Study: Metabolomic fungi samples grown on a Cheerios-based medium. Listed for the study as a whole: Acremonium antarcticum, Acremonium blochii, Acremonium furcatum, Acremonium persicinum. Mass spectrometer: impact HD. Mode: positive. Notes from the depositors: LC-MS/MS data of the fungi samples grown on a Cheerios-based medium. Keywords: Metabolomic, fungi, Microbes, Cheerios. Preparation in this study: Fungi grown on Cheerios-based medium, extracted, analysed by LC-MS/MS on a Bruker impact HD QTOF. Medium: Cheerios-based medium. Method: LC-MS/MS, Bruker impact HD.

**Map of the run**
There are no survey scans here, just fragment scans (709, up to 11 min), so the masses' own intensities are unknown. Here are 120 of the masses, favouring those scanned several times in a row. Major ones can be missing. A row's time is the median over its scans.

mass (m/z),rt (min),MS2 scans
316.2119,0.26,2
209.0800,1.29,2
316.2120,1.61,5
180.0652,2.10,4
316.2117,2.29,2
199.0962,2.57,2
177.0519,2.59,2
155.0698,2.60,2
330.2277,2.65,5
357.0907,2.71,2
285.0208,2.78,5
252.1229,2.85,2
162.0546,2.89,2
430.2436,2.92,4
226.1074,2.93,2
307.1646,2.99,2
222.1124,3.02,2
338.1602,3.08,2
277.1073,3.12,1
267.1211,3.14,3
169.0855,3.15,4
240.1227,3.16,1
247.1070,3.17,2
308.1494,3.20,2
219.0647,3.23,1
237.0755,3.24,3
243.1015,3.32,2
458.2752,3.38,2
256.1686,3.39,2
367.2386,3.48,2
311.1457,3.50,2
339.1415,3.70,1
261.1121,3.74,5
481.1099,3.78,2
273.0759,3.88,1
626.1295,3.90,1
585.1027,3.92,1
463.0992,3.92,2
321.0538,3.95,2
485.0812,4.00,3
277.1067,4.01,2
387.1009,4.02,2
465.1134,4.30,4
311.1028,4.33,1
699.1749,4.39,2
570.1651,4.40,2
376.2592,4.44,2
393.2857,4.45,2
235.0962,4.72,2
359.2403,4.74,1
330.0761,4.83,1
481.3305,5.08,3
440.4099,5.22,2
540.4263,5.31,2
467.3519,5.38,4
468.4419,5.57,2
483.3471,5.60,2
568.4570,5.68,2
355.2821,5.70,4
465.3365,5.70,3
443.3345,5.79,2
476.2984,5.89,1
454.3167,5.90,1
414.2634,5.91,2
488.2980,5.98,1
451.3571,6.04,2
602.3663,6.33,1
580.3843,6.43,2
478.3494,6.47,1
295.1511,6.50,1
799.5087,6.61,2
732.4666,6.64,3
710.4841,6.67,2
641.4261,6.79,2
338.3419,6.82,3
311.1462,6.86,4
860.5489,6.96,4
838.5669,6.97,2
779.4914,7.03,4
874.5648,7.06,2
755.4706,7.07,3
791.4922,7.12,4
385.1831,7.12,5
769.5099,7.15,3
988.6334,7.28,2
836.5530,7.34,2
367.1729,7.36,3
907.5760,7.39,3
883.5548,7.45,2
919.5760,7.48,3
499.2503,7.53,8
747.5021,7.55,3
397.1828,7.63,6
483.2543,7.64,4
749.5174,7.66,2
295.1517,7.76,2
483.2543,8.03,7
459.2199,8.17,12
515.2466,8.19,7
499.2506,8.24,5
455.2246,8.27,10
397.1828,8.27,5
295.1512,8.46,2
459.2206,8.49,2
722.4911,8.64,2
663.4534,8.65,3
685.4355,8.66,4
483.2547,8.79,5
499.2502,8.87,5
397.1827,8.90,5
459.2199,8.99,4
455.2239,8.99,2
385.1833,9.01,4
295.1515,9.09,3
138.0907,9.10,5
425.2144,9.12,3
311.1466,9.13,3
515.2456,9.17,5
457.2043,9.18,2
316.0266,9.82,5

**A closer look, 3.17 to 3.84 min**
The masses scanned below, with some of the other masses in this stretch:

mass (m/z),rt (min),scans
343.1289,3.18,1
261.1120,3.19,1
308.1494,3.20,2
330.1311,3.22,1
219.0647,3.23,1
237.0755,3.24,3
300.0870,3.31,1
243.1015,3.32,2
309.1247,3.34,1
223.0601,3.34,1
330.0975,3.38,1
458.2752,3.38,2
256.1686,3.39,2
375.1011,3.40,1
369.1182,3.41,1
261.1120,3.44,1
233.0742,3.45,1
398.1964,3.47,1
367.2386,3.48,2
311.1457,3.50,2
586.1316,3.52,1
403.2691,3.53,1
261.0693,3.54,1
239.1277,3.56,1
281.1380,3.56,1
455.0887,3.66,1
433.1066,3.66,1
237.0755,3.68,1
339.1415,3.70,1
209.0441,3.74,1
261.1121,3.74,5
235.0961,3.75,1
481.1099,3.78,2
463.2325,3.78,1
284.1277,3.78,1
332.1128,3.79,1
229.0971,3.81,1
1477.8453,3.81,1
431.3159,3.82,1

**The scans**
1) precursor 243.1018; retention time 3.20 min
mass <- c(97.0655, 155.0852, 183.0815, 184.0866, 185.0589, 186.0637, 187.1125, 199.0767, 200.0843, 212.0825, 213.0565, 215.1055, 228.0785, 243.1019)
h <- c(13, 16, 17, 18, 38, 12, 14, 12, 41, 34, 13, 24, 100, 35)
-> Best ion formula, uncertain: C15H15O3+. This ion alone may not settle the call.

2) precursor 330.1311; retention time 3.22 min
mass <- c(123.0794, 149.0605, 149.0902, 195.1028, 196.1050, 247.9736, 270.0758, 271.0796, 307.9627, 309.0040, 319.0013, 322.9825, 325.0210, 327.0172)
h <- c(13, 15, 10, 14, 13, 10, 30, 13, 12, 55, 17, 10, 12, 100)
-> Ion formula C16H21NNaO5+; adduct and structure open. This ion alone may not settle the call. Much of the strong signal is not assigned to this ion.

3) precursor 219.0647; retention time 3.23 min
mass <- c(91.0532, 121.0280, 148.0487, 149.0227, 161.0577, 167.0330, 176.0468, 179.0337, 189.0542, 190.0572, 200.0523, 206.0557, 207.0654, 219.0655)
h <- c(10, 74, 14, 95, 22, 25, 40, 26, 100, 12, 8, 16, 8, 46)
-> Ion formula C12H11O4+; adduct and structure open.
Fragment ions:
91.0532 = C7H7+
121.0280 = C7H5O2+ loss of C5H6O2
149.0227 = C8H5O3+ loss of C4H6O
167.0330 = C8H7O4+ loss of C4H4
176.0468 = C10H8O3+•
179.0337 = C9H7O4+ loss of C3H4
189.0542 = C11H9O3+ loss of CH2O
206.0557 = C11H10O4+•
219.0655 = C12H11O4+ (precursor)

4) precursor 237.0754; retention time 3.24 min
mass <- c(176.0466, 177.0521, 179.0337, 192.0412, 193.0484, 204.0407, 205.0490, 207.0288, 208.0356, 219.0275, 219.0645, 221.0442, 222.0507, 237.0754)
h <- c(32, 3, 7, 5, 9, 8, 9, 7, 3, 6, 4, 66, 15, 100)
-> Ion C12H13O5+, likely [M+H]+ of C12H12O5; structure open. Class: Benzopyrans.
Fragment ions:
176.0466 = C10H8O3+•
179.0337 = C9H7O4+ loss of C3H6O
193.0484 = C10H9O4+ loss of C2H4O
204.0407 = C11H8O4+•
205.0490 = C11H9O4+ loss of CH4O
207.0288 = C10H7O5+ loss of C2H6
219.0645 = C12H11O4+ loss of H2O
221.0442 = C11H9O5+ loss of CH4
222.0507 = C11H10O5+•
237.0754 = C12H13O5+ (precursor)

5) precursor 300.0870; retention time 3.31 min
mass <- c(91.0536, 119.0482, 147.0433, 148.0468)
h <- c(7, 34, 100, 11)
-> Ion formula C16H14NO5+; adduct and structure open. Class: Cinnamic acids and derivatives.
Fragment ions:
91.0536 = C7H7+
119.0482 = C8H7O+
147.0433 = C9H7O2+

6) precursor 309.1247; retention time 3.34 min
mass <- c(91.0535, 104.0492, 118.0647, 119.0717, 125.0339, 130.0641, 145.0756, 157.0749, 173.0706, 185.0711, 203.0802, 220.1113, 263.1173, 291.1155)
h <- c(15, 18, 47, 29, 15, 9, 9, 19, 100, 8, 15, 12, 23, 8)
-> Fragments with one fitting formula: 157.0749 C10H9N2+, 145.0756 C9H9N2+, 130.0641 C9H8N+, 125.0339 C5H5N2O2+, 118.0647 C8H8N+, 104.0492 C7H6N+, 91.0535 C7H7+. Often a marker: 91.0535 (benzyl or tropylium); isomers are possible.

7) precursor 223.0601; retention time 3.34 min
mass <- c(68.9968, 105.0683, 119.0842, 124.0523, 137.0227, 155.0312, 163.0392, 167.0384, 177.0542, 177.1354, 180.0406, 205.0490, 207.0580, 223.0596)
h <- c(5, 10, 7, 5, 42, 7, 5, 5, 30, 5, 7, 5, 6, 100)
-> Ion C11H11O5+, likely [M+H]+ of C11H10O5; structure open.
Fragment ions:
68.9968 = C3HO2+
124.0523 = C7H8O2+•
137.0227 = C7H5O3+ loss of C4H6O2
163.0392 = C9H7O3+ loss of C2H4O2
177.0542 = C10H9O3+ loss of CH2O2
180.0406 = C9H8O4+•
205.0490 = C11H9O4+ loss of H2O
223.0596 = C11H11O5+ (precursor)

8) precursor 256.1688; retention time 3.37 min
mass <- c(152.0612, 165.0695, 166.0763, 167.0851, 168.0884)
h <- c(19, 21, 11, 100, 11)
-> Ion formula C17H22NO+; adduct and structure open. Class: Benzene and substituted derivatives.
Fragment ions:
152.0612 = C12H8+•
166.0763 = C13H10+•
167.0851 = C13H11+ loss of C4H11NO

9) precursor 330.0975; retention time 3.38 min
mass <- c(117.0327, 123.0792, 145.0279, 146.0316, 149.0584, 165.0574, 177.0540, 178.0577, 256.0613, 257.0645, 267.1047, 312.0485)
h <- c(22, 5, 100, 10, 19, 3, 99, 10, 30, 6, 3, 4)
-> Ion formula C17H16NO6+; adduct and structure open. Class: Cinnamic acids and derivatives.
Fragment ions:
117.0327 = C8H5O+
145.0279 = C9H5O2+
149.0584 = C9H9O2+
177.0540 = C10H9O3+

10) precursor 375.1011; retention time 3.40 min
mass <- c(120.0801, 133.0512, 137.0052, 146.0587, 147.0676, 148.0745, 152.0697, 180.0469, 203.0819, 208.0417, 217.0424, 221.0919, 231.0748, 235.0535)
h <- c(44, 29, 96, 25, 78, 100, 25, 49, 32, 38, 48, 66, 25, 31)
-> Candidate ion formulas, none certain: C18H19N2O5S+ 0.36. Fragments with one fitting formula: 120.0801 C8H10N+. Often a marker: 120.0801 (phenylalanine immonium); isomers are possible.

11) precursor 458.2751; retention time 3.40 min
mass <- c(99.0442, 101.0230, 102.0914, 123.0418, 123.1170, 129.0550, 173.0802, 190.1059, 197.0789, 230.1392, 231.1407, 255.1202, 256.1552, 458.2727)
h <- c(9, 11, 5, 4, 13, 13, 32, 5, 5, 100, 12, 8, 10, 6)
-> Fragments with one fitting formula: 123.1170 C9H15+, 101.0230 C4H5O3+, 99.0442 C5H7O2+.

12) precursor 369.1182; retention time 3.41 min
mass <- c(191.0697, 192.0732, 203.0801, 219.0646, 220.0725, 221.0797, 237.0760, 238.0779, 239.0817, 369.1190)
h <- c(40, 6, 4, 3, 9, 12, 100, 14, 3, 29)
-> Ion C17H21O9+, likely [M+H]+ of C17H20O9; structure open.
Fragment ions:
191.0697 = C11H11O3+
221.0797 = C12H13O4+
237.0760 = C12H13O5+
369.1190 = C17H21O9+ (precursor)

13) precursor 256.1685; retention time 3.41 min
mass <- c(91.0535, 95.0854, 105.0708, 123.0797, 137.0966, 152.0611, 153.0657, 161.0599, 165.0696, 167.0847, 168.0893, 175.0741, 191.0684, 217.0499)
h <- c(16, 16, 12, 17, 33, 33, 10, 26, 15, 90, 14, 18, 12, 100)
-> Best ion formula, uncertain: C17H22NO+.

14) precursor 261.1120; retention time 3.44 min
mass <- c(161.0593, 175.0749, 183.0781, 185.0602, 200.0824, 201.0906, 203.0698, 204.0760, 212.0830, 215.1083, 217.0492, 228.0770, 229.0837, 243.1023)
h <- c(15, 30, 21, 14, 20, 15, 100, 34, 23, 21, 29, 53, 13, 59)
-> Ion C15H17O4+, likely [M+H]+ of C15H16O4; structure open.
Fragment ions:
161.0593 = C10H9O2+
175.0749 = C11H11O2+ loss of C4H6O2
200.0824 = C13H12O2+•
201.0906 = C13H13O2+ loss of C2H4O2
203.0698 = C12H11O3+ loss of C3H6O
212.0830 = C14H12O2+•
217.0492 = C12H9O4+ loss of C3H8
228.0770 = C14H12O3+•

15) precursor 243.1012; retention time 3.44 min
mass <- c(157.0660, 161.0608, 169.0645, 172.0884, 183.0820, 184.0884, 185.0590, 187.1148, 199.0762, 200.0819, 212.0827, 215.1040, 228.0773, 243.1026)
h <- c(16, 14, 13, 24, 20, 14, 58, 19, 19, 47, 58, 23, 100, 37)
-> Ion C15H15O3+, likely [M+H]+ of C15H14O3; structure open.
Fragment ions:
169.0645 = C12H9O+ loss of C3H6O2
172.0884 = C12H12O+•
184.0884 = C13H12O+•
185.0590 = C12H9O2+ loss of C3H6O
200.0819 = C13H12O2+•
212.0827 = C14H12O2+•
228.0773 = C14H12O3+•
243.1026 = C15H15O3+ (precursor)

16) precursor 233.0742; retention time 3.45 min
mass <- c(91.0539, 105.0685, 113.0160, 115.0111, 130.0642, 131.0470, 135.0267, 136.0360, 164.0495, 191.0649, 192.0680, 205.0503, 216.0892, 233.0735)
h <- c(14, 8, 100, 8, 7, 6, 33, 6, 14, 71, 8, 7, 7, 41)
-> Best ion formula, uncertain: C12H13N2OS+.
Fragment ions:
91.0539 = C7H7+
105.0685 = C8H9+
113.0160 = C4H5N2S+
130.0642 = C9H8N+
135.0267 = C8H7S+ loss of C4H6N2O
233.0735 = C12H13N2OS+ (precursor)

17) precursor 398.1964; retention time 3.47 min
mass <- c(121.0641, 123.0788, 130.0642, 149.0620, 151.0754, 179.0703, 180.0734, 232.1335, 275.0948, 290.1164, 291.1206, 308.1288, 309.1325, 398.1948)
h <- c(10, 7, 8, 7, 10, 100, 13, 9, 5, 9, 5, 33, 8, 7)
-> Best ion formula, uncertain: C23H28NO5+.
Fragment ions:
121.0641 = C8H9O+
130.0642 = C9H8N+
151.0754 = C9H11O2+
179.0703 = C10H11O3+
232.1335 = C14H18NO2+
291.1206 = C16H19O5+
398.1948 = C23H28NO5+ (precursor)

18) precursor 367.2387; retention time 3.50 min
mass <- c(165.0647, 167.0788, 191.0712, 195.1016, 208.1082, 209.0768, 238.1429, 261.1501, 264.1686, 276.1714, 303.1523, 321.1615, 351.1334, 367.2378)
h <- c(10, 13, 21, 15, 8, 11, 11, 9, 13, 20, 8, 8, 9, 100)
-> Ion formula C23H31N2O2+; adduct and structure open. This scan alone may not settle the call.

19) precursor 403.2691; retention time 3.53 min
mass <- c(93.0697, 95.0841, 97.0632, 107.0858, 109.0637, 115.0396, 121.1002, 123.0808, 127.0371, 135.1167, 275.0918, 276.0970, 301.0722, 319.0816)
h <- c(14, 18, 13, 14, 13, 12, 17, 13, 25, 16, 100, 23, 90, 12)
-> Fragments with one fitting formula: 135.1167 C10H15+, 121.1002 C9H13+, 107.0858 C8H11+, 93.0697 C7H9+.

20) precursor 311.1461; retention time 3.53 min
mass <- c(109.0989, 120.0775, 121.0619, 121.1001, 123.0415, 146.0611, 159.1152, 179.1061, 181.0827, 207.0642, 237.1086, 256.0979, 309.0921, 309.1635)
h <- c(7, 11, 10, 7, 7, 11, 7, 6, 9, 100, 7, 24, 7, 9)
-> Best ion formula, uncertain: C14H24NaO6+.

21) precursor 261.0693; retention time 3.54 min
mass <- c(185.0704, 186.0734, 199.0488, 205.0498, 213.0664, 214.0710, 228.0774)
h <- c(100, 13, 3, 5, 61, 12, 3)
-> Ion C13H13N2O2S+, likely [M+H]+ of C13H12N2O2S; structure open.
Fragment ions:
185.0704 = C11H9N2O+ loss of C2H4OS

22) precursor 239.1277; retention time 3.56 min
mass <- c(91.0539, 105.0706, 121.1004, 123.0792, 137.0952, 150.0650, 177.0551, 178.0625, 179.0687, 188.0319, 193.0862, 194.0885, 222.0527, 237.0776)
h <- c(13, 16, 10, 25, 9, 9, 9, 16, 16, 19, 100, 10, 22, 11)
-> Ion formula C13H19O4+; adduct and structure open.
Fragment ions:
91.0539 = C7H7+
121.1004 = C9H13+
137.0952 = C9H13O+
178.0625 = C10H10O3+•
179.0687 = C10H11O3+ loss of C3H8O
193.0862 = C11H13O3+ loss of C2H6O

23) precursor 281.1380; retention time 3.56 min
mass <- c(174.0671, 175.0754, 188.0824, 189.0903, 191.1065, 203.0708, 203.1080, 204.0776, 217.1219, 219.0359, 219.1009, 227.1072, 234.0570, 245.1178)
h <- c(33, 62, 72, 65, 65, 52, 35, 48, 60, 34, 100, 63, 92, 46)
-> Ion C15H21O5+, likely [M+H]+ of C15H20O5; structure open.
Fragment ions:
174.0671 = C11H10O2+•
175.0754 = C11H11O2+
188.0824 = C12H12O2+•
189.0903 = C12H13O2+ loss of C3H8O3
191.1065 = C12H15O2+ loss of C3H6O3
204.0776 = C12H12O3+•
217.1219 = C14H17O2+ loss of CH2O2 + H2O
219.1009 = C13H15O3+ loss of C2H6O2
Candidates for C15H20O5 [M+H]+, with the chance of each:
0.14 CC(C)C1CCC2=C(C(=O)OC2)C1C=C(CO)C(=O)O
0.86 none of these

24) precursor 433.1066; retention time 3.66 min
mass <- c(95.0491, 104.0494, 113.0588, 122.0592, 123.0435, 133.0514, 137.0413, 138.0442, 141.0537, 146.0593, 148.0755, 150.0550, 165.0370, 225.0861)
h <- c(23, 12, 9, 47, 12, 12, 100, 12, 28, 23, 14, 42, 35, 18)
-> Fragments with one fitting formula: 104.0494 C7H6N+, 95.0491 C6H7O+.

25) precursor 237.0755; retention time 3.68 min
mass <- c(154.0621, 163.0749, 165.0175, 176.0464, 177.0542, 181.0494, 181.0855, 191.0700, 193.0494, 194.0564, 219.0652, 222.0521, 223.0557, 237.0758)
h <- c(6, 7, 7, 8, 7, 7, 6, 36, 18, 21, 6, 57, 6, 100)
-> Ion formula C12H13O5+; adduct and structure open.
Fragment ions:
154.0621 = C8H10O3+•
163.0749 = C10H11O2+ loss of C2H2O3
165.0175 = C8H5O4+ loss of C4H8O
176.0464 = C10H8O3+•
177.0542 = C10H9O3+ loss of C2H4O2
181.0494 = C9H9O4+ loss of C3H4O
181.0855 = C10H13O3+ loss of C2O2
191.0700 = C11H11O3+ loss of CH2O2
193.0494 = C10H9O4+ loss of C2H4O
194.0564 = C10H10O4+•
219.0652 = C12H11O4+ loss of H2O
222.0521 = C11H10O5+•
237.0758 = C12H13O5+ (precursor)

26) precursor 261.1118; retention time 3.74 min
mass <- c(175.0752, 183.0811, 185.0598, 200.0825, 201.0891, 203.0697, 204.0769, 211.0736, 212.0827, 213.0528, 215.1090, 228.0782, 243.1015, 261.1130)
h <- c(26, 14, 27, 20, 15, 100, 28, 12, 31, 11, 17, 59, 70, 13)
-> Ion formula C15H17O4+; adduct and structure open.
Fragment ions:
175.0752 = C11H11O2+ loss of C4H6O2
185.0598 = C12H9O2+ loss of C3H8O2
200.0825 = C13H12O2+•
203.0697 = C12H11O3+ loss of C3H6O
204.0769 = C12H12O3+•
211.0736 = C14H11O2+
212.0827 = C14H12O2+•
228.0782 = C14H12O3+•
243.1015 = C15H15O3+ loss of H2O
261.1130 = C15H17O4+ (precursor)

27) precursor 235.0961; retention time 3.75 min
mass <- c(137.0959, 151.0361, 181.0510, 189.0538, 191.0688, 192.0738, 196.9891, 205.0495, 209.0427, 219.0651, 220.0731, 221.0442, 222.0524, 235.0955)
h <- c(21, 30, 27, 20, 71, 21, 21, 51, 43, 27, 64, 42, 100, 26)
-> Ion C13H15O4+, likely [M+H]+ of C13H14O4; structure open. Much of the strong signal is not assigned to this ion.

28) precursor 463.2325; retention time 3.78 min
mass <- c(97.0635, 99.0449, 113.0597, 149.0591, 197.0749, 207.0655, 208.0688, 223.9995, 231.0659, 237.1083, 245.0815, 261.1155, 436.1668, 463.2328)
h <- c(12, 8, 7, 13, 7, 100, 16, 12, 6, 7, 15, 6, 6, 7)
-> Best ion formula, uncertain: C25H35O8+.

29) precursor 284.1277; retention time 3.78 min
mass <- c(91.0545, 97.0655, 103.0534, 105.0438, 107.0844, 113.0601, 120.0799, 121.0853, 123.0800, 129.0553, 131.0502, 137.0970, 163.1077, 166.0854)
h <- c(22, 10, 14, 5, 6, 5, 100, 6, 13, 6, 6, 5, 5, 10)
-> Ion C17H18NO3+, likely [M+H]+ of C17H17NO3; structure open.
Fragment ions:
91.0545 = C7H7+
103.0534 = C8H7+
107.0844 = C8H11+
113.0601 = C6H9O2+
120.0799 = C8H10N+
166.0854 = C9H12NO2+
Candidates for C17H17NO3 [M+H]+, with the chance of each:
0.19 O=C(Cc1ccccc1)NC(Cc1ccccc1)C(=O)O
0.81 none of these

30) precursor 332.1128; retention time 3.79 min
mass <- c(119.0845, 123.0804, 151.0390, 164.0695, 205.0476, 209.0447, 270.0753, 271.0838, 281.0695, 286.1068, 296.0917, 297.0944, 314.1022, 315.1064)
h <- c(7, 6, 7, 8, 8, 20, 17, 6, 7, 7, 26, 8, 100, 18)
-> Ion C17H18NO6+, likely [M+H]+ of C17H17NO6; structure open.
Fragment ions:
119.0845 = C9H11+
151.0390 = C8H7O3+
164.0695 = C9H10NO2+
209.0447 = C10H9O5+
270.0753 = C15H12NO4+ loss of C2H6O2
286.1068 = C16H16NO4+ loss of CH2O2
296.0917 = C17H14NO4+ loss of 2 H2O
314.1022 = C17H16NO5+ loss of H2O

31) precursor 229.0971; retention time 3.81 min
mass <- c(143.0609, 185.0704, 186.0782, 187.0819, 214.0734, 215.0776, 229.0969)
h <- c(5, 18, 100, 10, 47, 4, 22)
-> Ion formula C13H13N2O2+; adduct and structure open.
Fragment ions:
143.0609 = C9H7N2+ loss of C4H6O2
185.0704 = C11H9N2O+ loss of C2H4O
186.0782 = C11H10N2O+•
214.0734 = C12H10N2O2+•
229.0969 = C13H13N2O2+ (precursor)

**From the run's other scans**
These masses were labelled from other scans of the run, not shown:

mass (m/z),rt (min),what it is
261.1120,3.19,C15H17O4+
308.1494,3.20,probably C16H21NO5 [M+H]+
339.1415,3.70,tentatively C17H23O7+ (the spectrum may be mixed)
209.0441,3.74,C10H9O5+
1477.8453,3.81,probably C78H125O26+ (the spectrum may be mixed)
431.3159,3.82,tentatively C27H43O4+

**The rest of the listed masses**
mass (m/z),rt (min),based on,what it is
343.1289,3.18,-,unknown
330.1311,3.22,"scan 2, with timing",probably [M+Na]+ of the molecule that gives 308.1494 (C16H21NO5)
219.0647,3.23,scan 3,C12H11O4+
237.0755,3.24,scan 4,probably C12H12O5 [M+H]+
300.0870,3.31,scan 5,C16H14NO5+
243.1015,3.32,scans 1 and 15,probably C15H14O3 [M+H]+
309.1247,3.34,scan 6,unknown
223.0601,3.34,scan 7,probably C11H10O5 [M+H]+
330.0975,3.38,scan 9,C17H16NO6+
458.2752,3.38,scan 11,unknown
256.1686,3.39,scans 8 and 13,C17H22NO+
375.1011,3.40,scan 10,unknown
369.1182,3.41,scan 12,probably C17H20O9 [M+H]+
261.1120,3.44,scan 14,probably C15H16O4 [M+H]+
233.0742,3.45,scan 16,tentatively C12H13N2OS+
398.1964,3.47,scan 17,tentatively C23H28NO5+
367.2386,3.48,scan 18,probably C23H31N2O2+
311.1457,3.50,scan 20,tentatively C14H24NaO6+
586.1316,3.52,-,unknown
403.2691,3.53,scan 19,unknown
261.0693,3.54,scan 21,probably C13H12N2O2S [M+H]+
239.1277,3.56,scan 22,C13H19O4+
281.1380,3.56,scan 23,probably C15H20O5 [M+H]+
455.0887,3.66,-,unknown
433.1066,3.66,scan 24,unknown
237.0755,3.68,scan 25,C12H13O5+
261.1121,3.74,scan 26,C15H17O4+
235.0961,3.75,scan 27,probably C13H14O4 [M+H]+ (the spectrum may be mixed)
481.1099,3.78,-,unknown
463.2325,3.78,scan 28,tentatively C25H35O8+
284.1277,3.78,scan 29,probably C17H17NO3 [M+H]+
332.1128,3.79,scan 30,probably C17H17NO6 [M+H]+
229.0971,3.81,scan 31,C13H13N2O2+

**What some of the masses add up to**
- At 3.20 min, 2 masses probably come from one molecule, C16H21NO5: 308.1494 [M+H]+ and 330.1311 [M+Na]+.